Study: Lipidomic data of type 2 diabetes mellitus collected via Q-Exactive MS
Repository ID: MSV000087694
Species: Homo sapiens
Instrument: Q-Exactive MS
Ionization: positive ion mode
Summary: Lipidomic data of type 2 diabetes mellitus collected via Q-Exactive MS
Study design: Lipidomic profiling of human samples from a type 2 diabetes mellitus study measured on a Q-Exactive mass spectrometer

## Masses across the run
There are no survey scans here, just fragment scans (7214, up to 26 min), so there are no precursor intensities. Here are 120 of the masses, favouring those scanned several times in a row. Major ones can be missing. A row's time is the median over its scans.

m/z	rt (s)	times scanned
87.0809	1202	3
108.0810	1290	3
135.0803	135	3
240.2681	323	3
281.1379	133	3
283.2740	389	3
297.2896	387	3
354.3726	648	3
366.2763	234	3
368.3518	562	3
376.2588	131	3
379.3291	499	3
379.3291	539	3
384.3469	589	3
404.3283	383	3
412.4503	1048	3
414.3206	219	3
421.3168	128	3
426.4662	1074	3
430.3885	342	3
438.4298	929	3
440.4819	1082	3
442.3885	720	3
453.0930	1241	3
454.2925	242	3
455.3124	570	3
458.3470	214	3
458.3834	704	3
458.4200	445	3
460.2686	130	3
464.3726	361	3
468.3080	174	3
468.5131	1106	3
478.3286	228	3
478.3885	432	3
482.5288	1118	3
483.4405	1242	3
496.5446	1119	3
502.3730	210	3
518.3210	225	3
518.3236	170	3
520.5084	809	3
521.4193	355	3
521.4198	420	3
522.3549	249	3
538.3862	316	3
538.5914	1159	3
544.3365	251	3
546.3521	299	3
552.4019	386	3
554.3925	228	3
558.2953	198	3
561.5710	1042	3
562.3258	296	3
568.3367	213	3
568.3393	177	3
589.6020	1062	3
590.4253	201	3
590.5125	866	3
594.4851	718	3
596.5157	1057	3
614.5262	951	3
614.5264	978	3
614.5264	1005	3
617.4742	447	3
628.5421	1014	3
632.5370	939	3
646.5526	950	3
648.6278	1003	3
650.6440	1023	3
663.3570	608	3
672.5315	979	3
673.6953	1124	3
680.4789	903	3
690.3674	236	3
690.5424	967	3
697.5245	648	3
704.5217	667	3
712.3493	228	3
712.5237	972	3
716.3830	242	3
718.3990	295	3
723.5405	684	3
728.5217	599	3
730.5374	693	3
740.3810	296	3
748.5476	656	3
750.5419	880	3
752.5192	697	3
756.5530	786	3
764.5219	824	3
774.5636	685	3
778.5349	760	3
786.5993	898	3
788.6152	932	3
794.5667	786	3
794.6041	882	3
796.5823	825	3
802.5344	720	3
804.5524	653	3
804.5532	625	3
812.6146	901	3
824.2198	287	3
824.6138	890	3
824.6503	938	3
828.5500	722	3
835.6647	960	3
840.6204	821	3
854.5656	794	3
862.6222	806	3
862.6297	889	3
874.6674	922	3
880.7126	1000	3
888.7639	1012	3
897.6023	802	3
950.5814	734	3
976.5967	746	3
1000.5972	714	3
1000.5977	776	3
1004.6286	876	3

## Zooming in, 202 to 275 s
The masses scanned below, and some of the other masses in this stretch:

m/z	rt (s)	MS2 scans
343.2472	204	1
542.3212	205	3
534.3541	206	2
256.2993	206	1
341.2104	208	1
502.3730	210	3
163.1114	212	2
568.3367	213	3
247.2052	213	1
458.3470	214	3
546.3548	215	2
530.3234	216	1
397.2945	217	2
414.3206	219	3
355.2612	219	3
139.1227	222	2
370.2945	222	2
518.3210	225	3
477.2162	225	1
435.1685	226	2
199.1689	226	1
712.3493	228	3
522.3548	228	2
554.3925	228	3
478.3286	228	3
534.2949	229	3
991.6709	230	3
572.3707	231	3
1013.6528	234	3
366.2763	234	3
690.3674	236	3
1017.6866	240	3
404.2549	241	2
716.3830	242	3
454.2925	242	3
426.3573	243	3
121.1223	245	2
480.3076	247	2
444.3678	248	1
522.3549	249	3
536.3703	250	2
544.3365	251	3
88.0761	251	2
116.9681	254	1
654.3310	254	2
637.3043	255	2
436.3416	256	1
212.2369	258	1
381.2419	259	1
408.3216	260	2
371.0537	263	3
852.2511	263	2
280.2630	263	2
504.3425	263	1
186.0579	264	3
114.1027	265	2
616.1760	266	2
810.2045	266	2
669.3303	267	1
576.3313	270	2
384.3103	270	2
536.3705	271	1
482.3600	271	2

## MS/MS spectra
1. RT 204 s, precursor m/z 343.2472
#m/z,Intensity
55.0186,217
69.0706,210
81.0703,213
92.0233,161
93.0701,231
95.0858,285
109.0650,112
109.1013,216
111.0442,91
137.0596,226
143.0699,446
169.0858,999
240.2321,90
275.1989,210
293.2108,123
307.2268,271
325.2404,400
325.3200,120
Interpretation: Likely formula C19H34O5 ([M+H]+, ion C19H35O5+). Confidence 0.91.
Fragment ions: m/z 55.0186 C3H3O+; m/z 69.0706 C5H9+; m/z 81.0703 C6H9+; m/z 93.0701 C7H9+; m/z 95.0858 C7H11+; m/z 109.0650 C7H9O+; m/z 109.1013 C8H13+; m/z 111.0442 C6H7O2+; m/z 137.0596 C8H9O2+; m/z 143.0699 C7H11O3+; m/z 169.0858 C9H13O3+; m/z 293.2108 C18H29O3+; m/z 307.2268 C19H31O3+ (loss of 2 H2O)

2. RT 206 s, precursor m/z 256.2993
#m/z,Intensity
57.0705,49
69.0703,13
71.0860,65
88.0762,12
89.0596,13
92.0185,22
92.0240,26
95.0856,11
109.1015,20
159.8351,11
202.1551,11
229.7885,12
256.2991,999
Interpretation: The ion is C17H38N+.

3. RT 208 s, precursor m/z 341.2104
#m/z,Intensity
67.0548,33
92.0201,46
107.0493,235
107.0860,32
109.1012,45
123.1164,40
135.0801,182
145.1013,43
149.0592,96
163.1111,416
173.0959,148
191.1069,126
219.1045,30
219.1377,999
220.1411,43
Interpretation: Likely formula C22H28O3 ([M+H]+, ion C22H29O3+). Confidence 0.96.
Fragment ions: m/z 107.0493 C7H7O+; m/z 109.1012 C8H13+; m/z 135.0801 C9H11O+; m/z 145.1013 C11H13+; m/z 149.0592 C9H9O2+; m/z 163.1111 C11H15O+; m/z 173.0959 C12H13O+; m/z 191.1069 C12H15O2+; m/z 219.1377 C14H19O2+

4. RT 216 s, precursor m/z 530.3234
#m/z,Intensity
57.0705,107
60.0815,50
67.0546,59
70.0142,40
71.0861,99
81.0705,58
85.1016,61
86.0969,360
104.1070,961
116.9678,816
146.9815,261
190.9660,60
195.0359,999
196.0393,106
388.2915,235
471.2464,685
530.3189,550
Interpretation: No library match. No confident formula. Small ions: 104.1070 C5H14NO+, 86.0969 C5H12N+, 85.1016 C6H13+, 81.0705 C6H9+, 71.0861 C5H11+, 67.0546 C5H7+, 57.0705 C4H9+. Commonly read as 104.1070 (choline), 86.0969 (leucine or isoleucine immonium), though other structures fit.

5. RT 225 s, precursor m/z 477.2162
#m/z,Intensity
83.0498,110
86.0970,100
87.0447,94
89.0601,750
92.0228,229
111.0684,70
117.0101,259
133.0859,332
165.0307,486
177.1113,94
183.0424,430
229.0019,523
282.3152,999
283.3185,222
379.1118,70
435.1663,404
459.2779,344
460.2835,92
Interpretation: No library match. No confident formula. Small ions: 133.0859 C6H13O3+, 89.0601 C4H9O2+, 87.0447 C4H7O2+, 86.0970 C5H12N+, 83.0498 C5H7O+. Commonly read as 133.0859 (polyethylene glycol unit), 89.0601 (polyethylene glycol unit), though other structures fit.

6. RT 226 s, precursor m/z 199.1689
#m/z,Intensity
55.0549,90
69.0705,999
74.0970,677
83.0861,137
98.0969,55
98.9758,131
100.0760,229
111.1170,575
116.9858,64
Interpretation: Likely formula C12H22O2 ([M+H]+, ion C12H23O2+). Confidence 0.95.
Fragment ions: m/z 55.0549 C4H7+; m/z 69.0705 C5H9+; m/z 83.0861 C6H11+; m/z 111.1170 C8H15+ (loss of C4H8O2)

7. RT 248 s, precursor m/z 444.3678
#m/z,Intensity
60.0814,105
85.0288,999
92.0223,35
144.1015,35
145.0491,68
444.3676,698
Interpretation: Fragments are those of a acylcarnitine. Mass fits CAR 18:0;O, C25H49NO5, as [M+H]+.
Fragment ions: m/z 60.0814 C3H10N+; m/z 85.0288 C4H5O2+; m/z 145.0491 C6H9O4+; m/z 444.3676 precursor

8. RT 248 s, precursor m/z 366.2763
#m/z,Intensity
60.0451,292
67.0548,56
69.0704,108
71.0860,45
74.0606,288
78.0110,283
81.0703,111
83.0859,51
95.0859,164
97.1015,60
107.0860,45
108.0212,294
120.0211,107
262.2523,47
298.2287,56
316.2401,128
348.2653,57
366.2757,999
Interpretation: Ion formula probably C19H41ClNO3+. Confidence 0.74.
Fragment ions: m/z 60.0451 C2H6NO+; m/z 67.0548 C5H7+; m/z 69.0704 C5H9+; m/z 71.0860 C5H11+; m/z 74.0606 C3H8NO+; m/z 78.0110 C2H5ClN+; m/z 81.0703 C6H9+; m/z 83.0859 C6H11+; m/z 95.0859 C7H11+; m/z 97.1015 C7H13+; m/z 107.0860 C8H11+; m/z 108.0212 C3H7ClNO+; m/z 120.0211 C4H7ClNO+; m/z 316.2401 C18H35ClNO+; m/z 366.2757 precursor

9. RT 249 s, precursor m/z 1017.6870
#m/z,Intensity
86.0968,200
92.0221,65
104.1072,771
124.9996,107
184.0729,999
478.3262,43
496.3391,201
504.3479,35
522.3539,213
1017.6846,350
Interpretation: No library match. No confident formula. Small ions: 104.1072 C5H14NO+, 86.0968 C5H12N+. Commonly read as 104.1072 (choline), though other structures fit.

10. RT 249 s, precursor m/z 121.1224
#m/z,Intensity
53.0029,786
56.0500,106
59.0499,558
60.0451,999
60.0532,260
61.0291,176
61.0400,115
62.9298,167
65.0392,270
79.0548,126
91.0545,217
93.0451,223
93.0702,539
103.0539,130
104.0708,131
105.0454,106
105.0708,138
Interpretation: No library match. No confident formula.

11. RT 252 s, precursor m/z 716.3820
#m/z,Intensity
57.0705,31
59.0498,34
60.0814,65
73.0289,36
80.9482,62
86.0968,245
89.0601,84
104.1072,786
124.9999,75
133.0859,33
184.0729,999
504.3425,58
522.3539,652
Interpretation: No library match. No confident formula. Small ions: 104.1072 C5H14NO+, 89.0601 C4H9O2+, 86.0968 C5H12N+, 60.0814 C3H10N+. Commonly read as 104.1072 (choline), though other structures fit.

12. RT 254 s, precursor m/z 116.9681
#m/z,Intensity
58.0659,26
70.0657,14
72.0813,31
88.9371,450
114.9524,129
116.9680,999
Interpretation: Likely inorganic or metal-containing ion. Confidence 0.80.

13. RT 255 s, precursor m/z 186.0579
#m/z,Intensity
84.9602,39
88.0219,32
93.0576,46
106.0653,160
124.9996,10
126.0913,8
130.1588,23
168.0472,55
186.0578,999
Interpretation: Ion formula probably C8H12NO2S+. Confidence 0.62.
Fragment ions: m/z 88.0219 C3H6NS+ (loss of C5H6O2); m/z 93.0576 C6H7N+•; m/z 106.0653 C7H8N+ (loss of CH4O2S); m/z 126.0913 C7H12NO+ (loss of COS); m/z 168.0472 C8H10NOS+ (loss of H2O); m/z 186.0578 precursor

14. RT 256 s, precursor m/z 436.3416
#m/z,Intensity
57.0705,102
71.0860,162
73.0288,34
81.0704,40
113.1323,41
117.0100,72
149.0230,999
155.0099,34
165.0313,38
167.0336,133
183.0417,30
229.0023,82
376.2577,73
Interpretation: Likely formula C26H42O4 ([M+NH4]+, ion C26H46NO4+). Confidence 0.89. Class: Benzene and substituted derivatives.
Fragment ions: m/z 57.0705 C4H9+; m/z 71.0860 C5H11+; m/z 81.0704 C6H9+; m/z 113.1323 C8H17+; m/z 149.0230 C8H5O3+; m/z 167.0336 C8H7O4+
Possible structures for C26H42O4 [M+NH4]+ (probability): 0.11 Dinonyl phthalate, CCCCCCCCCOC(=O)c1ccccc1C(=O)OCCCCCCCCC; 0.05 Octyl decyl phthalate, CCCCCCCCCCOC(=O)c1ccccc1C(=O)OCCCCCCCC; 0.04 1-O-heptyl 2-O-undecyl benzene-1,2-dicarboxylate, CCCCCCCCCCCOC(=O)c1ccccc1C(=O)OCCCCCCC; 0.03 bis(2-ethylheptyl) benzene-1,2-dicarboxylate, CCCCCC(CC)COC(=O)c1ccccc1C(=O)OCC(CC)CCCCC; 0.77 none of these

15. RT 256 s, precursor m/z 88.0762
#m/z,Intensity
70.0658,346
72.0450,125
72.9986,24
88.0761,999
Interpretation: Likely formula C4H9NO ([M+H]+, ion C4H10NO+). Confidence 0.83.
Fragment ions: m/z 70.0658 C4H8N+ (loss of H2O); m/z 72.0450 C3H6NO+ (loss of CH4); m/z 88.0761 precursor

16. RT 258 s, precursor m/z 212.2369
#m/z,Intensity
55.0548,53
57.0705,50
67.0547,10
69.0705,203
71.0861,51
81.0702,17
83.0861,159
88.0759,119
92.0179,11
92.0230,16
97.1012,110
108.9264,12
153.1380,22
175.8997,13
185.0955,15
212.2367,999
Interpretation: The ion is C14H30N+. Confidence 1.00.
Fragment ions: m/z 55.0548 C4H7+; m/z 57.0705 C4H9+; m/z 67.0547 C5H7+; m/z 69.0705 C5H9+; m/z 71.0861 C5H11+; m/z 81.0702 C6H9+; m/z 83.0861 C6H11+; m/z 97.1012 C7H13+; m/z 212.2367 precursor

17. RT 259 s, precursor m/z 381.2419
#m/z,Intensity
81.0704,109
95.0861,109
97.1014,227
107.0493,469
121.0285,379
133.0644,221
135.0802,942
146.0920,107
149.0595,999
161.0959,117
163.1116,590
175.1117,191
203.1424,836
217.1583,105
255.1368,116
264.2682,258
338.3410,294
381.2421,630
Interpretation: The ion is C25H33O3+. Confidence 0.99.
Fragment ions: m/z 81.0704 C6H9+; m/z 95.0861 C7H11+; m/z 97.1014 C7H13+; m/z 107.0493 C7H7O+; m/z 121.0285 C7H5O2+; m/z 133.0644 C9H9O+; m/z 135.0802 C9H11O+; m/z 149.0595 C9H9O2+; m/z 161.0959 C11H13O+; m/z 163.1116 C11H15O+; m/z 175.1117 C12H15O+; m/z 203.1424 C14H19O+; m/z 217.1583 C15H21O+; m/z 381.2421 precursor

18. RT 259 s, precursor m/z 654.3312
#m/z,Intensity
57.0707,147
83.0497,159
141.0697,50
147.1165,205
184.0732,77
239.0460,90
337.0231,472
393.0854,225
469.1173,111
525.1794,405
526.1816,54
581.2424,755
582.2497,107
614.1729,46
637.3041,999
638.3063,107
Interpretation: Ion formula probably C33H54NO8P2+. Confidence 0.77. Class: Organic phosphoric acids and derivatives.
Fragment ions: m/z 57.0707 C4H9+; m/z 83.0497 C5H7O+; m/z 141.0697 C11H9+; m/z 147.1165 C11H15+; m/z 184.0732 C5H15NO4P+; m/z 337.0231 C11H15O8P2+; m/z 469.1173 C21H27O8P2+; m/z 525.1794 C25H35O8P2+; m/z 581.2424 C29H43O8P2+ (loss of C4H11N); m/z 582.2497 C29H44O8P2+•

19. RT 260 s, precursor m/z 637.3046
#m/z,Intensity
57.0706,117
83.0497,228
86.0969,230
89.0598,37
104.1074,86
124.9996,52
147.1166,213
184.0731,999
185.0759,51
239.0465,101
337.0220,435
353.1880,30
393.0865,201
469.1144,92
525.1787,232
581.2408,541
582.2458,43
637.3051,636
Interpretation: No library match. No confident formula. Small ions: 147.1166 C11H15+, 104.1074 C5H14NO+, 86.0969 C5H12N+, 83.0497 C5H7O+.

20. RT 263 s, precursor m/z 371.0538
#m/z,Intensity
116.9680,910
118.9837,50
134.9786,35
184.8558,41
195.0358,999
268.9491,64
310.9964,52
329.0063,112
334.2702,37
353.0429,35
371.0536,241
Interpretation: Likely metal adduct ion. Confidence 0.78.

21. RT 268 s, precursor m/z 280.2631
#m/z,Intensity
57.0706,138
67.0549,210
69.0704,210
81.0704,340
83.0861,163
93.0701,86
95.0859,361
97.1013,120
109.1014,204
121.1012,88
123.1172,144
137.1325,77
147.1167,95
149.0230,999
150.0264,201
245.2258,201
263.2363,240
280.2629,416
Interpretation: The ion is C18H34NO+. Confidence 0.96.
Fragment ions: m/z 57.0706 C4H9+; m/z 67.0549 C5H7+; m/z 69.0704 C5H9+; m/z 81.0704 C6H9+; m/z 83.0861 C6H11+; m/z 93.0701 C7H9+; m/z 95.0859 C7H11+; m/z 97.1013 C7H13+; m/z 109.1014 C8H13+; m/z 121.1012 C9H13+; m/z 123.1172 C9H15+; m/z 137.1325 C10H17+; m/z 147.1167 C11H15+; m/z 280.2629 precursor

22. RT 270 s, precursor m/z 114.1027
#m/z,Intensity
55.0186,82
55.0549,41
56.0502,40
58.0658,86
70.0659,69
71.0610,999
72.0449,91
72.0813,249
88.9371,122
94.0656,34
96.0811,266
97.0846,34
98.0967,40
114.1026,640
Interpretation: Likely formula C5H11N3 ([M+H]+, ion C5H12N3+). Confidence 0.73.
Fragment ions: m/z 55.0549 C4H7+ (loss of CH5N3); m/z 58.0658 C3H8N+ (loss of C2H4N2); m/z 70.0659 C4H8N+ (loss of CH4N2); m/z 71.0610 C3H7N2+ (loss of C2H5N); m/z 72.0813 C4H10N+ (loss of CH2N2); m/z 114.1026 precursor

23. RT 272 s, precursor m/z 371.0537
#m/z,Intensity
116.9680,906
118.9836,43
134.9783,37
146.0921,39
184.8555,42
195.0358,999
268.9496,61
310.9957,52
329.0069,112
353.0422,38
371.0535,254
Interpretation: Likely metal adduct ion. Confidence 0.78.

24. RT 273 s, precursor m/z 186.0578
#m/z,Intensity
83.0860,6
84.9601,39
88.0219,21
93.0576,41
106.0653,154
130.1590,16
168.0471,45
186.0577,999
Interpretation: Ion formula probably C8H12NO2S+. Confidence 0.62.
Fragment ions: m/z 88.0219 C3H6NS+ (loss of C5H6O2); m/z 93.0576 C6H7N+•; m/z 106.0653 C7H8N+ (loss of CH4O2S); m/z 168.0471 C8H10NOS+ (loss of H2O); m/z 186.0577 precursor

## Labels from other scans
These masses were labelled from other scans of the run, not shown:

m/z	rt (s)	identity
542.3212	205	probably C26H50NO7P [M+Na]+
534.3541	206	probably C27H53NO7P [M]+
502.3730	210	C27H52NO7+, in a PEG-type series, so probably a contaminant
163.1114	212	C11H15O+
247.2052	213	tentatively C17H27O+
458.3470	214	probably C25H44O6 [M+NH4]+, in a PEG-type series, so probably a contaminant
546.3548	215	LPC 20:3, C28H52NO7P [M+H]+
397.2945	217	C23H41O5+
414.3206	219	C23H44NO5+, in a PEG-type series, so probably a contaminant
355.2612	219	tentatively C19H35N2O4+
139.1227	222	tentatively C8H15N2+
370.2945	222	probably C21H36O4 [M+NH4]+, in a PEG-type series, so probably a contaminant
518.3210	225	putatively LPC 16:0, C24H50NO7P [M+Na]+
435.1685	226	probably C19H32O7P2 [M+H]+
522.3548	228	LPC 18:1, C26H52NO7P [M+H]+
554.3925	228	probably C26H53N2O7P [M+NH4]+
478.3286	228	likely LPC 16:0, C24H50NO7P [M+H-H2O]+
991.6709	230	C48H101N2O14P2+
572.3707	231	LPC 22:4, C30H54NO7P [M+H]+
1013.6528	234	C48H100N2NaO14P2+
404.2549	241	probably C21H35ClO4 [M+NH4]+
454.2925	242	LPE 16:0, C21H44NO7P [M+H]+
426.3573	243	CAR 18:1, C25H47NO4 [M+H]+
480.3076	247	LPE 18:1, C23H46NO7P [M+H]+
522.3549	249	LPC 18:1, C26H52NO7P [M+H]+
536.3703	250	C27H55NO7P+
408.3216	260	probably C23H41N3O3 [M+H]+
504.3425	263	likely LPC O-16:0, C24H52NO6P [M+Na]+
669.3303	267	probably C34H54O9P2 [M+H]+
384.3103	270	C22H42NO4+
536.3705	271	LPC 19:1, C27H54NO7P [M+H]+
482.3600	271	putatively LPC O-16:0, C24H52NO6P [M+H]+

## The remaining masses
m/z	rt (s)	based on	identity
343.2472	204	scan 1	probably C19H34O5 [M+H]+
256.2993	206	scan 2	probably C17H38N+
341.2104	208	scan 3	probably C22H28O3 [M+H]+
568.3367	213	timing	probably [M+Na]+ of the molecule that gives 546.3548 (LPC 20:3)
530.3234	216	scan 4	not assigned
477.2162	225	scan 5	not assigned
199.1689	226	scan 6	probably C12H22O2 [M+H]+
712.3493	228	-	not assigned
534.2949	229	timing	probably [M+K]+ of the molecule that gives 518.3210 (putatively LPC 16:0)
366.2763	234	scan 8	tentatively C19H41ClNO3+
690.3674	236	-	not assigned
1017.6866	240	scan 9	not assigned
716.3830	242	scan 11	not assigned
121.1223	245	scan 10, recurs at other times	not assigned (perhaps background, or a peak's tail)
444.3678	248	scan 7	CAR 18:0;O, C25H49NO5 [M+H]+
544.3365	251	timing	probably [M+Na]+ of the molecule that gives 522.3549 (LPC 18:1)
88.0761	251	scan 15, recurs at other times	probably C4H9NO [M+H]+ (perhaps background, or a peak's tail)
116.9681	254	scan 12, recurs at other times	probably an inorganic or metal-containing ion (perhaps background, or a peak's tail)
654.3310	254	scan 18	tentatively C33H54NO8P2+
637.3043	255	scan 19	not assigned
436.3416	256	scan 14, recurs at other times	probably C26H42O4 [M+NH4]+ (perhaps background, or a peak's tail)
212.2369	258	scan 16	C14H30N+
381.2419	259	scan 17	C25H33O3+
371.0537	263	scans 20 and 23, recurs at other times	probably a metal adduct ion (perhaps background, or a peak's tail)
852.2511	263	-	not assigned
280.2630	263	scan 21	C18H34NO+
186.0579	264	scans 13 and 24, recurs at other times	tentatively C8H12NO2S+ (perhaps background, or a peak's tail)
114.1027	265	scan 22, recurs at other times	probably C5H11N3 [M+H]+ (perhaps background, or a peak's tail)
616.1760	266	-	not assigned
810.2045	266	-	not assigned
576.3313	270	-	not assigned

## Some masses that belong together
- At 215 s, 2 masses probably come from one molecule, LPC 20:3 (C28H52NO7P): 546.3548 [M+H]+ and 568.3367 [M+Na]+.
- At 225 s, 2 masses probably come from one molecule, putatively LPC 16:0 (C24H50NO7P): 518.3210 [M+Na]+ and 534.2949 [M+K]+.
- At 249 s, 2 masses probably come from one molecule, LPC 18:1 (C26H52NO7P): 522.3549 [M+H]+ and 544.3365 [M+Na]+.